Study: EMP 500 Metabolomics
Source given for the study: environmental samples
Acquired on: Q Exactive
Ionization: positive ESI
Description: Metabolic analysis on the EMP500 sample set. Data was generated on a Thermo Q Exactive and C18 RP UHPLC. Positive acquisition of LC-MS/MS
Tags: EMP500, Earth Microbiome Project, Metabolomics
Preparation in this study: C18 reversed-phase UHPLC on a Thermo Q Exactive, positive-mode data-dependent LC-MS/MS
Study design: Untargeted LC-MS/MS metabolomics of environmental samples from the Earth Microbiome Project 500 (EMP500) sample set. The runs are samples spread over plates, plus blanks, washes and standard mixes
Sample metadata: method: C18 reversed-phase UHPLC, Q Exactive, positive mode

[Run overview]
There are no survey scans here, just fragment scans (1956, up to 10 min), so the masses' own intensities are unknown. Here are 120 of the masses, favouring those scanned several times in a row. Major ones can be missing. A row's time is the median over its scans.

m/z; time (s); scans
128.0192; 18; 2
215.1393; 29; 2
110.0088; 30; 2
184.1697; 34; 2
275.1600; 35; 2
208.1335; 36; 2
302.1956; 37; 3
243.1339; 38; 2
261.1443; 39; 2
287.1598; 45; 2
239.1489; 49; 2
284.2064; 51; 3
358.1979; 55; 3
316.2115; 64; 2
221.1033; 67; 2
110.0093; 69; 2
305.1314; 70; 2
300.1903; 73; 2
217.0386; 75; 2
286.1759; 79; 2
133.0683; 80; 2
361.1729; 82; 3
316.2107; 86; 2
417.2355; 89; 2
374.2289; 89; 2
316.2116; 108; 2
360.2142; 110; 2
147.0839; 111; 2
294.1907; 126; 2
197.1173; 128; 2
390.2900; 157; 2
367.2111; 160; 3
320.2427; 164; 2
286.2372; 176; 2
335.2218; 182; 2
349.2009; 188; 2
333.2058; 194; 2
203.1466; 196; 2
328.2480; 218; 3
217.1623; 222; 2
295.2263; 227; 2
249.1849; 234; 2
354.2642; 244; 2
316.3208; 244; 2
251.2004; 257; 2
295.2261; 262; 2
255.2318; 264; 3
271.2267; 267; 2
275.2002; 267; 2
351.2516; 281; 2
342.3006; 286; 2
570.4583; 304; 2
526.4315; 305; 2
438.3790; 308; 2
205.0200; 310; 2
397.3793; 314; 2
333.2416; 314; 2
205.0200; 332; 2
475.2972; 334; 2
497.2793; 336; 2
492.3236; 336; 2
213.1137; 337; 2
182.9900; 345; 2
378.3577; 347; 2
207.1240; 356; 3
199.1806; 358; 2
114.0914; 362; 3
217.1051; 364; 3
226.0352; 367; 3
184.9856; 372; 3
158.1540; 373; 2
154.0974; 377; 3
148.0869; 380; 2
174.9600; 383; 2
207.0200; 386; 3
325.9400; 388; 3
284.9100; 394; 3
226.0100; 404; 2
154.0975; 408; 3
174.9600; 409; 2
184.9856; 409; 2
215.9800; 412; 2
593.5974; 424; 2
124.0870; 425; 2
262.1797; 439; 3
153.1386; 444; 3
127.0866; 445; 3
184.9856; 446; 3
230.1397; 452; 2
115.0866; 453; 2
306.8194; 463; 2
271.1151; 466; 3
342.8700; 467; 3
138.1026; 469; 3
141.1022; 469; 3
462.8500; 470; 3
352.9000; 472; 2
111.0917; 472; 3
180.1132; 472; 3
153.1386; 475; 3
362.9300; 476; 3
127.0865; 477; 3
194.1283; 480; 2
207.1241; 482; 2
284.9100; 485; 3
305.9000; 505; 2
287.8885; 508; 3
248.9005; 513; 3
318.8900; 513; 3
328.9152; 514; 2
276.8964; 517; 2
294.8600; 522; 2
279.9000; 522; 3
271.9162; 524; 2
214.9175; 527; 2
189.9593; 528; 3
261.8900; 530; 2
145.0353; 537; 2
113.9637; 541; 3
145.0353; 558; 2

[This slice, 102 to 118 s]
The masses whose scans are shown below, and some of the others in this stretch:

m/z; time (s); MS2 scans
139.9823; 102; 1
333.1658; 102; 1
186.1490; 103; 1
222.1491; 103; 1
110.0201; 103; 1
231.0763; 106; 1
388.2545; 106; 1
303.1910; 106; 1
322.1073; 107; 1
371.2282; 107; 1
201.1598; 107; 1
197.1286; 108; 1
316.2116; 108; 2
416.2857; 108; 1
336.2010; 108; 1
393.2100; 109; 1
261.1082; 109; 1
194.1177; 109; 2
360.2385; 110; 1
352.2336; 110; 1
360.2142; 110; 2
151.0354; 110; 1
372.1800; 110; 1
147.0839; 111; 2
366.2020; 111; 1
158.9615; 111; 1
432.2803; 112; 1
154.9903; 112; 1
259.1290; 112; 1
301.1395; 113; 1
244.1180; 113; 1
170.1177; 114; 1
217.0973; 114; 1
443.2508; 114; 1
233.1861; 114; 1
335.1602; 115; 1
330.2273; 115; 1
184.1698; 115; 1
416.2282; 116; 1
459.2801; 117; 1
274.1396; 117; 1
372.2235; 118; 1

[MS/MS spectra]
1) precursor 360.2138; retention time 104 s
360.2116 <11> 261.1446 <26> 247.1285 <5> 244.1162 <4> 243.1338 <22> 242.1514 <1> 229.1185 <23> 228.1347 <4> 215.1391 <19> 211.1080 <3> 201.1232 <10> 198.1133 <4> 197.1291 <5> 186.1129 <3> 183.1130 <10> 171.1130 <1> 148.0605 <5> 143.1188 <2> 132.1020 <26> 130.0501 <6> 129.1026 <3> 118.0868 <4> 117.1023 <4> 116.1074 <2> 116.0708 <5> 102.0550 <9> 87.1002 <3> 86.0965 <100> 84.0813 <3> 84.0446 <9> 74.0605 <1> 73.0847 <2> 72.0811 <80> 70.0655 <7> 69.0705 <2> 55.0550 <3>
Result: Ion C16H30N3O6+, likely [M+H]+ of C16H29N3O6; structure open. (p = 0.96). Likely class: Carboxylic acids and derivatives.
Assigned peaks: 70.0655 = C4H8N+ | 72.0811 = C4H10N+ | 84.0446 = C4H6NO+ | 86.0965 = C5H12N+ | 102.0550 = C4H8NO2+ | 116.0708 = C5H10NO2+ | 117.1023 = C5H13N2O+ | 130.0501 = C5H8NO3+ | 132.1020 = C6H14NO2+ | 148.0605 = C5H10NO4+ | 183.1130 = C9H15N2O2+ (loss of C7H15NO4) | 197.1291 = C10H17N2O2+ (loss of C6H13NO4) | 201.1232 = C9H17N2O3+ (loss of C7H13NO3) | 215.1391 = C10H19N2O3+ (loss of C6H11NO3) | 229.1185 = C10H17N2O4+ (loss of C6H13NO2) | 243.1338 = C11H19N2O4+ (loss of C5H11NO2) | 247.1285 = C10H19N2O5+ (loss of C6H11NO) | 261.1446 = C11H21N2O5+ (loss of C5H9NO) | 360.2116 = C16H30N3O6+ (precursor)

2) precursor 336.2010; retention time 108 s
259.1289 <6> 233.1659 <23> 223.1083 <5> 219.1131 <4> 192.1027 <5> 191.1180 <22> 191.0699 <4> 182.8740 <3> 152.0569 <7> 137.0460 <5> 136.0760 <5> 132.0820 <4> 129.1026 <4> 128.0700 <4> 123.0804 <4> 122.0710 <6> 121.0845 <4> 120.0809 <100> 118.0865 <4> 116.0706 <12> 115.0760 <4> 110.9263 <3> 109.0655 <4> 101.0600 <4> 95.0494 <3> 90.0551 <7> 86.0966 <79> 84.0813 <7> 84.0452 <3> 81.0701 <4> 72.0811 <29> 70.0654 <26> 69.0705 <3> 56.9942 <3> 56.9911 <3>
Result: Tentative composition C15H30NO7+. Another ion of the same compound would help confirm this. (p = 0.53).
Assigned peaks: 70.0654 = C4H8N+ | 72.0811 = C4H10N+ | 81.0701 = C6H9+ | 84.0813 = C5H10N+ | 86.0966 = C5H12N+ | 90.0551 = C3H8NO2+ | 116.0706 = C5H10NO2+ | 118.0865 = C5H12NO2+ | 120.0809 = C8H10N+ | 136.0760 = C8H10NO+

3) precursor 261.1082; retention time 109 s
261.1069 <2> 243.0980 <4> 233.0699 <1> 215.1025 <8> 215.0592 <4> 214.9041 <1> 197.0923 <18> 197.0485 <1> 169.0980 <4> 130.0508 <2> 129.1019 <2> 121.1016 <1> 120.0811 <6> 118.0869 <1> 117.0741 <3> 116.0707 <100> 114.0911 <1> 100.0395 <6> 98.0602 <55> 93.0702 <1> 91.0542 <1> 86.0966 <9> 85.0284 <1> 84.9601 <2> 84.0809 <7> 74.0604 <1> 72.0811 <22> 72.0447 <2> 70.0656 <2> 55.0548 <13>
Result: Ion C10H17N2O6+, likely [M+H]+ of C10H16N2O6; structure open. (p = 0.99). Likely class: Carboxylic acids and derivatives.
Assigned peaks: 55.0548 = C4H7+ | 72.0811 = C4H10N+ (loss of C6H7NO6) | 84.0809 = C5H10N+ (loss of C5H7NO6) | 86.0966 = C5H12N+ (loss of C5H5NO6) | 98.0602 = C5H8NO+ (loss of C5H9NO5) | 100.0395 = C4H6NO2+ (loss of C6H11NO4) | 116.0707 = C5H10NO2+ (loss of C5H7NO4) | 120.0811 = C8H10N+ (loss of C2H7NO6) | 197.0923 = C9H13N2O3+ (loss of CH2O2 + H2O) | 215.1025 = C9H15N2O4+ (loss of CH2O2) | 261.1069 = C10H17N2O6+ (precursor)
Candidates for C10H16N2O6 [M+H]+, with the chance of each: CNC(CCC(=O)O)C(=O)NC(C(C)=O)C(=O)O (in silico): 13% | something else: 87%

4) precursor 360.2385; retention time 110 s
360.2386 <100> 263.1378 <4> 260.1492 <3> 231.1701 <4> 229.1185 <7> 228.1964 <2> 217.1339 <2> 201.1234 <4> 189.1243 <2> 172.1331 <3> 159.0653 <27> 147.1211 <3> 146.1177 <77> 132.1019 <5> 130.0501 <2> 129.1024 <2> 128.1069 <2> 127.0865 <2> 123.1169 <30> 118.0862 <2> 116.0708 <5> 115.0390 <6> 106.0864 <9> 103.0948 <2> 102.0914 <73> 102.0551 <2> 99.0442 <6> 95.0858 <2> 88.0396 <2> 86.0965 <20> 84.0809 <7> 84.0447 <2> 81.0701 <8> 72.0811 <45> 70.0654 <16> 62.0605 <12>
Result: Ion C18H34NO6+, likely [M+H]+ of C18H33NO6; structure open. A better scan would help confirm this. (p = 0.90).
Assigned peaks: 62.0605 = C2H8NO+ | 70.0654 = C4H8N+ | 72.0811 = C4H10N+ | 81.0701 = C6H9+ | 84.0809 = C5H10N+ | 86.0965 = C5H12N+ | 99.0442 = C5H7O2+ | 102.0914 = C5H12NO+ | 106.0864 = C4H12NO2+ | 115.0390 = C5H7O3+ | 116.0708 = C5H10NO2+ | 123.1169 = C9H15+ | 132.1019 = C6H14NO2+ | 146.1177 = C7H16NO2+ | 159.0653 = C7H11O4+ | 360.2386 = C18H34NO6+ (precursor)

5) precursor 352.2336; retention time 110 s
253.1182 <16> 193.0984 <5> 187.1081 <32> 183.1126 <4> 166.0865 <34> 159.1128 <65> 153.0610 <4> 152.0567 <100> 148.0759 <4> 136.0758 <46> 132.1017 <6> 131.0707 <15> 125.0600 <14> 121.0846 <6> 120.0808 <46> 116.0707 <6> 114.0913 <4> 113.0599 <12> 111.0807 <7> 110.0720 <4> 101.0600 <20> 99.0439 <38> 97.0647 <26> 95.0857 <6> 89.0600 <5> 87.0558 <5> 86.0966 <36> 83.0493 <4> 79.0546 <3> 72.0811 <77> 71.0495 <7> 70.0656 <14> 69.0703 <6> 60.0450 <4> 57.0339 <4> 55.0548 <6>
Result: Tentative composition C16H34NO7+. A better scan would help confirm this. (p = 0.87).
Assigned peaks: 55.0548 = C4H7+ | 69.0703 = C5H9+ | 71.0495 = C4H7O+ | 83.0493 = C5H7O+ | 89.0600 = C4H9O2+ | 95.0857 = C7H11+ | 97.0647 = C6H9O+ | 99.0439 = C5H7O2+ | 101.0600 = C5H9O2+ | 111.0807 = C7H11O+ | 113.0599 = C6H9O2+ | 125.0600 = C7H9O2+ | 131.0707 = C6H11O3+ | 166.0865 = C9H12NO2+

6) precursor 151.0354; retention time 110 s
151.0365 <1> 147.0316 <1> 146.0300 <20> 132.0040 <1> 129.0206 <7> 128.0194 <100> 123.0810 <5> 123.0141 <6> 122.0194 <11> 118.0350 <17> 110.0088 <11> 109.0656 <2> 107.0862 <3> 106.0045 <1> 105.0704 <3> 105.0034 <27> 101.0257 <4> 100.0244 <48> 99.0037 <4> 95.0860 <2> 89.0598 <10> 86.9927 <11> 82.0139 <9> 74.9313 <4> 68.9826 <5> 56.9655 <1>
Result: Probably not a sample metabolite as such: magnesium adduct ion, MgC5H7N2O2+. (p = 0.79)

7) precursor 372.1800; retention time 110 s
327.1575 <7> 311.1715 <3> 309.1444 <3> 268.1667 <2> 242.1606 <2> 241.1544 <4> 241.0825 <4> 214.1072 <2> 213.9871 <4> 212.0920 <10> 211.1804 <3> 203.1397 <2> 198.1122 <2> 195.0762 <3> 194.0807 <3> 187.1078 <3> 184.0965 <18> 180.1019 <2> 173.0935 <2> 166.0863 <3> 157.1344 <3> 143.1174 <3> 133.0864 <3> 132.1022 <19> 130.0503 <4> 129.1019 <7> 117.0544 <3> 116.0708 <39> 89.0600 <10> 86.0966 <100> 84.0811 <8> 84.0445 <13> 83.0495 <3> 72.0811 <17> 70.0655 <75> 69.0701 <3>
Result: Tentative composition C21H26NO5+. (p = 0.60). Likely class: Carboxylic acids and derivatives.
Assigned peaks: 70.0655 = C4H8N+ | 72.0811 = C4H10N+ | 84.0445 = C4H6NO+ | 84.0811 = C5H10N+ | 86.0966 = C5H12N+ | 116.0708 = C5H10NO2+ | 132.1022 = C6H14NO2+ | 184.0965 = C9H14NO3+ (loss of C12H12O2) | 212.0920 = C10H14NO4+ (loss of C11H12O) | 327.1575 = C20H23O4+ (loss of CH3NO)

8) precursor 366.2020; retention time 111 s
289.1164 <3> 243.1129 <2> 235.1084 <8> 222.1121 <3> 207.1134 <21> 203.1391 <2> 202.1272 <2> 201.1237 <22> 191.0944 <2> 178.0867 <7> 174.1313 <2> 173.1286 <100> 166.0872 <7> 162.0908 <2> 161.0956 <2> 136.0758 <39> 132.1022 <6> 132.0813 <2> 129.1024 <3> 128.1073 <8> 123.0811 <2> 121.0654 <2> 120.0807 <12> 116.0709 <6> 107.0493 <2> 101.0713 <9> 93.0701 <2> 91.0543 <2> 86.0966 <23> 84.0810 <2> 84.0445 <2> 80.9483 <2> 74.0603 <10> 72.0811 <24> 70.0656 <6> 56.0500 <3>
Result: Tentatively Thr-Val-Phe, CC(C)C(NC(=O)C(N)C(C)O)C(=O)NC(Cc1ccccc1)C(=O)O or a related isomer (C18H27N3O5, [M+H]+). (p = 0.59). Likely class: Polypeptides.
Assigned peaks: 70.0656 = C4H8N+ | 72.0811 = C4H10N+ | 74.0603 = C3H8NO+ | 86.0966 = C5H12N+ | 101.0713 = C4H9N2O+ | 116.0709 = C5H10NO2+ | 120.0807 = C8H10N+ | 128.1073 = C7H14NO+ | 132.1022 = C6H14NO2+ | 136.0758 = C8H10NO+ | 166.0872 = C9H12NO2+ | 173.1286 = C8H17N2O2+ (loss of C10H11NO3) | 178.0867 = C10H12NO2+ (loss of C8H16N2O3) | 201.1237 = C9H17N2O3+ (loss of C9H11NO2) | 207.1134 = C11H15N2O2+ (loss of C7H13NO3) | 235.1084 = C12H15N2O3+ (loss of C6H13NO2)

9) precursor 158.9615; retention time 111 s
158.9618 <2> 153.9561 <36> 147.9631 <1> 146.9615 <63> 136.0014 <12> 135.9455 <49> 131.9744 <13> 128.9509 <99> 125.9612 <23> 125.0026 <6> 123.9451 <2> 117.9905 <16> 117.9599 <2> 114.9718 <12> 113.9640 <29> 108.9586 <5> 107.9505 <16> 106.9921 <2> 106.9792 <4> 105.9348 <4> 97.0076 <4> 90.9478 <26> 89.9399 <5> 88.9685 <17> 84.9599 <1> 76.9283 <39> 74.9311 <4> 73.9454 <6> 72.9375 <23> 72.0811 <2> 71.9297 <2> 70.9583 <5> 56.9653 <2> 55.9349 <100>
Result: Likely salt cluster ion. (p = 0.80)

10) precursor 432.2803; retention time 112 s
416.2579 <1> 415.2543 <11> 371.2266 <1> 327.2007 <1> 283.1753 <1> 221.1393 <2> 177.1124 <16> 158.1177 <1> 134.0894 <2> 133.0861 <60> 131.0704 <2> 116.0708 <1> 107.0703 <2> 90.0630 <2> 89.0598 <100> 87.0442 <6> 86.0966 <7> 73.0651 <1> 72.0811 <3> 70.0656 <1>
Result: [M+NH4]+ of C18H38O10, probably Nonaethylene glycol, OCCOCCOCCOCCOCCOCCOCCOCCOCCO. (p = 0.88). Likely class: Organooxygen compounds.
Assigned peaks: 87.0442 = C4H7O2+ | 89.0598 = C4H9O2+ (piece *CCOCCO) | 133.0861 = C6H13O3+ (piece *CCOCCOCCO) | 177.1124 = C8H17O4+ (piece *CCOCCOCCOCCO) | 415.2543 = C18H39O10+ (loss of NH3)
Candidates for C18H38O10 [M+NH4]+, with the chance of each: Nonaethylene glycol, OCCOCCOCCOCCOCCOCCOCCOCCOCCO: 88% | something else: 12%

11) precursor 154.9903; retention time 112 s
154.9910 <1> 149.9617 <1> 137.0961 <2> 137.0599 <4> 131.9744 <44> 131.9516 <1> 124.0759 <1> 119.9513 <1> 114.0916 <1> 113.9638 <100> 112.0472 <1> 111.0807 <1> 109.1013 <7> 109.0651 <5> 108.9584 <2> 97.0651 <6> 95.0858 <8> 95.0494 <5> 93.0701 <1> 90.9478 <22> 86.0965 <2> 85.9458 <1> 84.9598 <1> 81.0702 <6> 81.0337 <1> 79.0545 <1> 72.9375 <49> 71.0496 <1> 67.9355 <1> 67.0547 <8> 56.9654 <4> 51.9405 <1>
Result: Likely inorganic or metal-containing ion. (p = 0.80)

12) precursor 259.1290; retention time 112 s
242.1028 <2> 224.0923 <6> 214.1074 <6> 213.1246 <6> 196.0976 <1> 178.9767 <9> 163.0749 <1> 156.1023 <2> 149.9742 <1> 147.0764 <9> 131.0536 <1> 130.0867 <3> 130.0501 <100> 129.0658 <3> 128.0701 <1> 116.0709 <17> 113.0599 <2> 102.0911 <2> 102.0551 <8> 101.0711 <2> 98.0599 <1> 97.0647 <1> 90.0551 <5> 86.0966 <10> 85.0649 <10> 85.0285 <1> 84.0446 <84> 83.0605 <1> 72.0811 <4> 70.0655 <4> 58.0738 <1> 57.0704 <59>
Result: Ion C11H19N2O5+, likely [M+H]+ of C11H18N2O5; structure open. (p = 0.96). Likely class: Carboxylic acids and derivatives.
Assigned peaks: 57.0704 = C4H9+ | 72.0811 = C4H10N+ (loss of C7H9NO5) | 84.0446 = C4H6NO+ (loss of C7H13NO4) | 85.0649 = C5H9O+ (loss of C6H10N2O4) | 86.0966 = C5H12N+ (loss of C6H7NO5) | 90.0551 = C3H8NO2+ (loss of C8H11NO3) | 102.0551 = C4H8NO2+ (loss of C7H11NO3) | 116.0709 = C5H10NO2+ (loss of C6H9NO3) | 130.0501 = C5H8NO3+ (loss of C6H11NO2) | 147.0764 = C5H11N2O3+ (loss of C6H8O2) | 213.1246 = C10H17N2O3+ (loss of CH2O2) | 214.1074 = C10H16NO4+ (loss of CH3NO) | 224.0923 = C11H14NO4+ (loss of H2O + NH3)
Candidates for C11H18N2O5 [M+H]+, with the chance of each: CCC(C)C(=O)C(=O)NC(CCC(N)=O)C(=O)O (in silico): 10% | something else: 90%

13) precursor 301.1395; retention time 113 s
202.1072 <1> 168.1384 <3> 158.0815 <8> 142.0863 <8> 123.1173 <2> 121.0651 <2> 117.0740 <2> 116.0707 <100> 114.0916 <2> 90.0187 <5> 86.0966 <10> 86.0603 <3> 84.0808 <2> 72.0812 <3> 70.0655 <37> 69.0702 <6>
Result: Ion C13H21N2O6+, likely [M+H]+ of C13H20N2O6; structure open. (p = 0.97). Likely class: Carboxylic acids and derivatives.
Assigned peaks: 69.0702 = C5H9+ | 70.0655 = C4H8N+ | 86.0966 = C5H12N+ | 90.0187 = C2H4NO3+ | 116.0707 = C5H10NO2+ (loss of C8H11NO4) | 142.0863 = C7H12NO2+ (loss of C6H9NO4) | 158.0815 = C7H12NO3+ (loss of C6H9NO3)
Candidates for C13H20N2O6 [M+H]+, with the chance of each: CCC(C)C(NC(=O)C(=O)O)C(=O)N1CCCC1C(=O)O (in silico): 7% | CC(C)CC(NC(=O)C(=O)O)C(=O)N1CCCC1C(=O)O (in silico): 4% | something else: 89%

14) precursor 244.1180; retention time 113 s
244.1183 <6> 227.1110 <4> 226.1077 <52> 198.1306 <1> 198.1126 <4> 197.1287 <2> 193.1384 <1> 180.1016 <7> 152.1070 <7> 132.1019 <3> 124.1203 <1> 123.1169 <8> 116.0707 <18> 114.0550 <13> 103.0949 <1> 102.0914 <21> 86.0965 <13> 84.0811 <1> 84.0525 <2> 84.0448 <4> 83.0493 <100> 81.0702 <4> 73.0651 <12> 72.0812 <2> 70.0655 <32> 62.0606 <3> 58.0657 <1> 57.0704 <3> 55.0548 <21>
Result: Ion C11H18NO5+, likely [M+H]+ of C11H17NO5; structure open. (p = 0.95). Likely class: Carboxylic acids and derivatives.
Assigned peaks: 55.0548 = C4H7+ (loss of C7H11NO5) | 70.0655 = C4H8N+ (loss of C7H10O5) | 73.0651 = C4H9O+ (loss of C7H9NO4) | 83.0493 = C5H7O+ (loss of C6H11NO4) | 84.0448 = C4H6NO+ (loss of C7H12O4) | 86.0965 = C5H12N+ (loss of C6H6O5) | 102.0914 = C5H12NO+ (loss of C6H6O4) | 114.0550 = C5H8NO2+ (loss of C6H10O3) | 116.0707 = C5H10NO2+ (loss of C6H8O3) | 123.1169 = C9H15+ (loss of C2H3NO5) | 152.1070 = C9H14NO+ (loss of C2H4O4) | 180.1016 = C10H14NO2+ (loss of CH2O2 + H2O) | 198.1126 = C10H16NO3+ (loss of CH2O2) | 226.1077 = C11H16NO4+ (loss of H2O) | 244.1183 = C11H18NO5+ (precursor)

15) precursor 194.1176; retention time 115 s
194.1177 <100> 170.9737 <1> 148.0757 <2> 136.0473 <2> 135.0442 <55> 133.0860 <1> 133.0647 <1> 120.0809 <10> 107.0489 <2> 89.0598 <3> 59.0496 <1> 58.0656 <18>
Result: Ion C11H16NO2+, likely [M]+ of C11H16NO2; structure open. (p = 0.86).
Assigned peaks: 58.0656 = C3H8N+ (loss of C8H8O2) | 107.0489 = C7H7O+ (loss of C4H9NO) | 120.0809 = C8H10N+ (loss of C3H6O2) | 135.0442 = C8H7O2+ (loss of C3H9N) | 194.1177 = C11H16NO2+ (precursor)
Candidates for C11H16NO2 [M]+, with the chance of each: (4-carboxyphenyl)methyl-trimethylazanium, C[N+](C)(C)Cc1ccc(C(=O)O)cc1: 57% | (3-carboxyphenyl)methyl-trimethylazanium, C[N+](C)(C)Cc1cccc(C(=O)O)c1: 6% | something else: 37%

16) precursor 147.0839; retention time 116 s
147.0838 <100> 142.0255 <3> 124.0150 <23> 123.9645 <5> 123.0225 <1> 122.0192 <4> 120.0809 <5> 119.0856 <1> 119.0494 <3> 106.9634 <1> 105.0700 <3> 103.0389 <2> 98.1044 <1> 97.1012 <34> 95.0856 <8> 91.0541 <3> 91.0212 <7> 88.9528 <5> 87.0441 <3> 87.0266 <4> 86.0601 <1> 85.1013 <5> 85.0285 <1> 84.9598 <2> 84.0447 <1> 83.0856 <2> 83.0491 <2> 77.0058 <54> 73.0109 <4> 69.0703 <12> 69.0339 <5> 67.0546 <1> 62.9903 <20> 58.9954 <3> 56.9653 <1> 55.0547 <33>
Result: Ion C7H15OS+, likely [M+H]+ of C7H14OS; structure open. (p = 0.84).
Assigned peaks: 55.0547 = C4H7+ (loss of C3H8OS) | 58.9954 = C2H3S+ (loss of C5H12O) | 62.9903 = CH3OS+ (loss of C6H12) | 69.0339 = C4H5O+ | 69.0703 = C5H9+ (loss of C2H6OS) | 73.0109 = C3H5S+ (loss of C4H10O) | 77.0058 = C2H5OS+ (loss of C5H10) | 83.0491 = C5H7O+ | 83.0856 = C6H11+ (loss of CH4OS) | 85.1013 = C6H13+ (loss of CH2OS) | 87.0266 = C4H7S+ (loss of C3H8O) | 91.0212 = C3H7OS+ (loss of C4H8) | 95.0856 = C7H11+ | 97.1012 = C7H13+ (loss of H2OS) | 147.0838 = C7H15OS+ (precursor)

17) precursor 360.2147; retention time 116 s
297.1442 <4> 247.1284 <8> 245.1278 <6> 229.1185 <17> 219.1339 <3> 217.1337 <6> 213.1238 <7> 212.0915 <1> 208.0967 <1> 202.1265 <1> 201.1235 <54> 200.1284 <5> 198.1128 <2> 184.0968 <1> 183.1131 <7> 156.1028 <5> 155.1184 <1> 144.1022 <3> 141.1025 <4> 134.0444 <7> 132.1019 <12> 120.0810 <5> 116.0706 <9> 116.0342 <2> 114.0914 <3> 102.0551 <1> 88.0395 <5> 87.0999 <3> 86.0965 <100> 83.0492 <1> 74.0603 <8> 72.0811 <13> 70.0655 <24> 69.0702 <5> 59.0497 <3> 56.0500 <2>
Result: Ion C16H30N3O6+, likely [M+H]+ of C16H29N3O6; structure open. (p = 0.98).
Assigned peaks: 69.0702 = C5H9+ | 70.0655 = C4H8N+ | 72.0811 = C4H10N+ | 74.0603 = C3H8NO+ | 86.0965 = C5H12N+ | 88.0395 = C3H6NO2+ | 116.0706 = C5H10NO2+ | 120.0810 = C8H10N+ | 132.1019 = C6H14NO2+ | 134.0444 = C4H8NO4+ | 156.1028 = C8H14NO2+ | 183.1131 = C9H15N2O2+ (loss of C7H15NO4) | 200.1284 = C10H18NO3+ (loss of C6H12N2O3) | 201.1235 = C9H17N2O3+ (loss of C7H13NO3) | 213.1238 = C10H17N2O3+ (loss of C6H13NO3) | 217.1337 = C13H17N2O+ | 229.1185 = C10H17N2O4+ (loss of C6H13NO2) | 245.1278 = C14H17N2O2+ | 247.1284 = C10H19N2O5+ (loss of C6H11NO)
Candidates for C16H29N3O6 [M+H]+, with the chance of each: Ile-Asp-Ile, CCC(C)C(N)C(=O)NC(CC(=O)O)C(=O)NC(C(=O)O)C(C)CC: 13% | Leu-Asp-Ile, CCC(C)C(NC(=O)C(CC(=O)O)NC(=O)C(N)CC(C)C)C(=O)O: 8% | Ile-Asp-Leu, CCC(C)C(N)C(=O)NC(CC(=O)O)C(=O)NC(CC(C)C)C(=O)O: 6% | Leu-Asp-Leu, CC(C)CC(N)C(=O)NC(CC(=O)O)C(=O)NC(CC(C)C)C(=O)O: 6% | something else: 67%

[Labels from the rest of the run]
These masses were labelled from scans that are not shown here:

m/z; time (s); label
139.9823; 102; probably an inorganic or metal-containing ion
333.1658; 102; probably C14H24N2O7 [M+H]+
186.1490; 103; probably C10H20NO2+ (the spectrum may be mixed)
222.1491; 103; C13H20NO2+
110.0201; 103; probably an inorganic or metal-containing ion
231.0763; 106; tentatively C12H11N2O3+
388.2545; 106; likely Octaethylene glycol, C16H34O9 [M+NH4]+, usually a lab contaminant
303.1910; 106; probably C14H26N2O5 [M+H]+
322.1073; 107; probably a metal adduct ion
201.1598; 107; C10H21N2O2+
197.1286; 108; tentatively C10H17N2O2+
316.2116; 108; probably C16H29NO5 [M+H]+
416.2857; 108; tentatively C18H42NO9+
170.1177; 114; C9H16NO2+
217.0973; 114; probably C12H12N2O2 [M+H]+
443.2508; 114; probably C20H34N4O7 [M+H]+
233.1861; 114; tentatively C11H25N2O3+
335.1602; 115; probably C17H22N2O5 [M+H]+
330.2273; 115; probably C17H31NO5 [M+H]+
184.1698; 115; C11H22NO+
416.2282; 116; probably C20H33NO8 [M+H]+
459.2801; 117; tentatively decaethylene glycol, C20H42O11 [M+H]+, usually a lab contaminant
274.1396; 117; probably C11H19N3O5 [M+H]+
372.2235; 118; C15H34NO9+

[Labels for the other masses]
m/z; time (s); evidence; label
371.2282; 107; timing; probably [M+H]+ of the molecule that gives 388.2545 (likely Octaethylene glycol), usually a lab contaminant
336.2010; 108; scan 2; tentatively C15H30NO7+
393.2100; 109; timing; probably [M+Na]+ of the molecule that gives 388.2545 (likely Octaethylene glycol), usually a lab contaminant
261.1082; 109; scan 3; probably C10H16N2O6 [M+H]+
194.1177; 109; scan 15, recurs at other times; probably C11H16NO2 [M]+ (perhaps background, or a peak's tail)
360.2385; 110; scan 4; probably C18H33NO6 [M+H]+
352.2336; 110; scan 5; tentatively C16H34NO7+
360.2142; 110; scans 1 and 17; probably C16H29N3O6 [M+H]+
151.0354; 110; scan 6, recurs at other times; probably a magnesium adduct ion (perhaps background, or a peak's tail)
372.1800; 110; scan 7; tentatively C21H26NO5+
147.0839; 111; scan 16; probably C7H14OS [M+H]+
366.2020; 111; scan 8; tentatively Thr-Val-Phe or an isomer, C18H27N3O5 [M+H]+
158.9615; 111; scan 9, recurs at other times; probably a salt cluster ion (perhaps background, or a peak's tail)
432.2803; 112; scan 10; likely Nonaethylene glycol, C18H38O10 [M+NH4]+, usually a lab contaminant
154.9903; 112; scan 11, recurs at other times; probably an inorganic or metal-containing ion (perhaps background, or a peak's tail)
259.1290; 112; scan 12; probably C11H18N2O5 [M+H]+
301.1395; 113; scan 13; probably C13H20N2O6 [M+H]+
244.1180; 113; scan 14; probably C11H17NO5 [M+H]+

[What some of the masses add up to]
- At 106 s, 3 masses probably come from one molecule, likely Octaethylene glycol (C16H34O9), usually a lab contaminant: 388.2545 [M+NH4]+, 371.2282 [M+H]+ and 393.2100 [M+Na]+.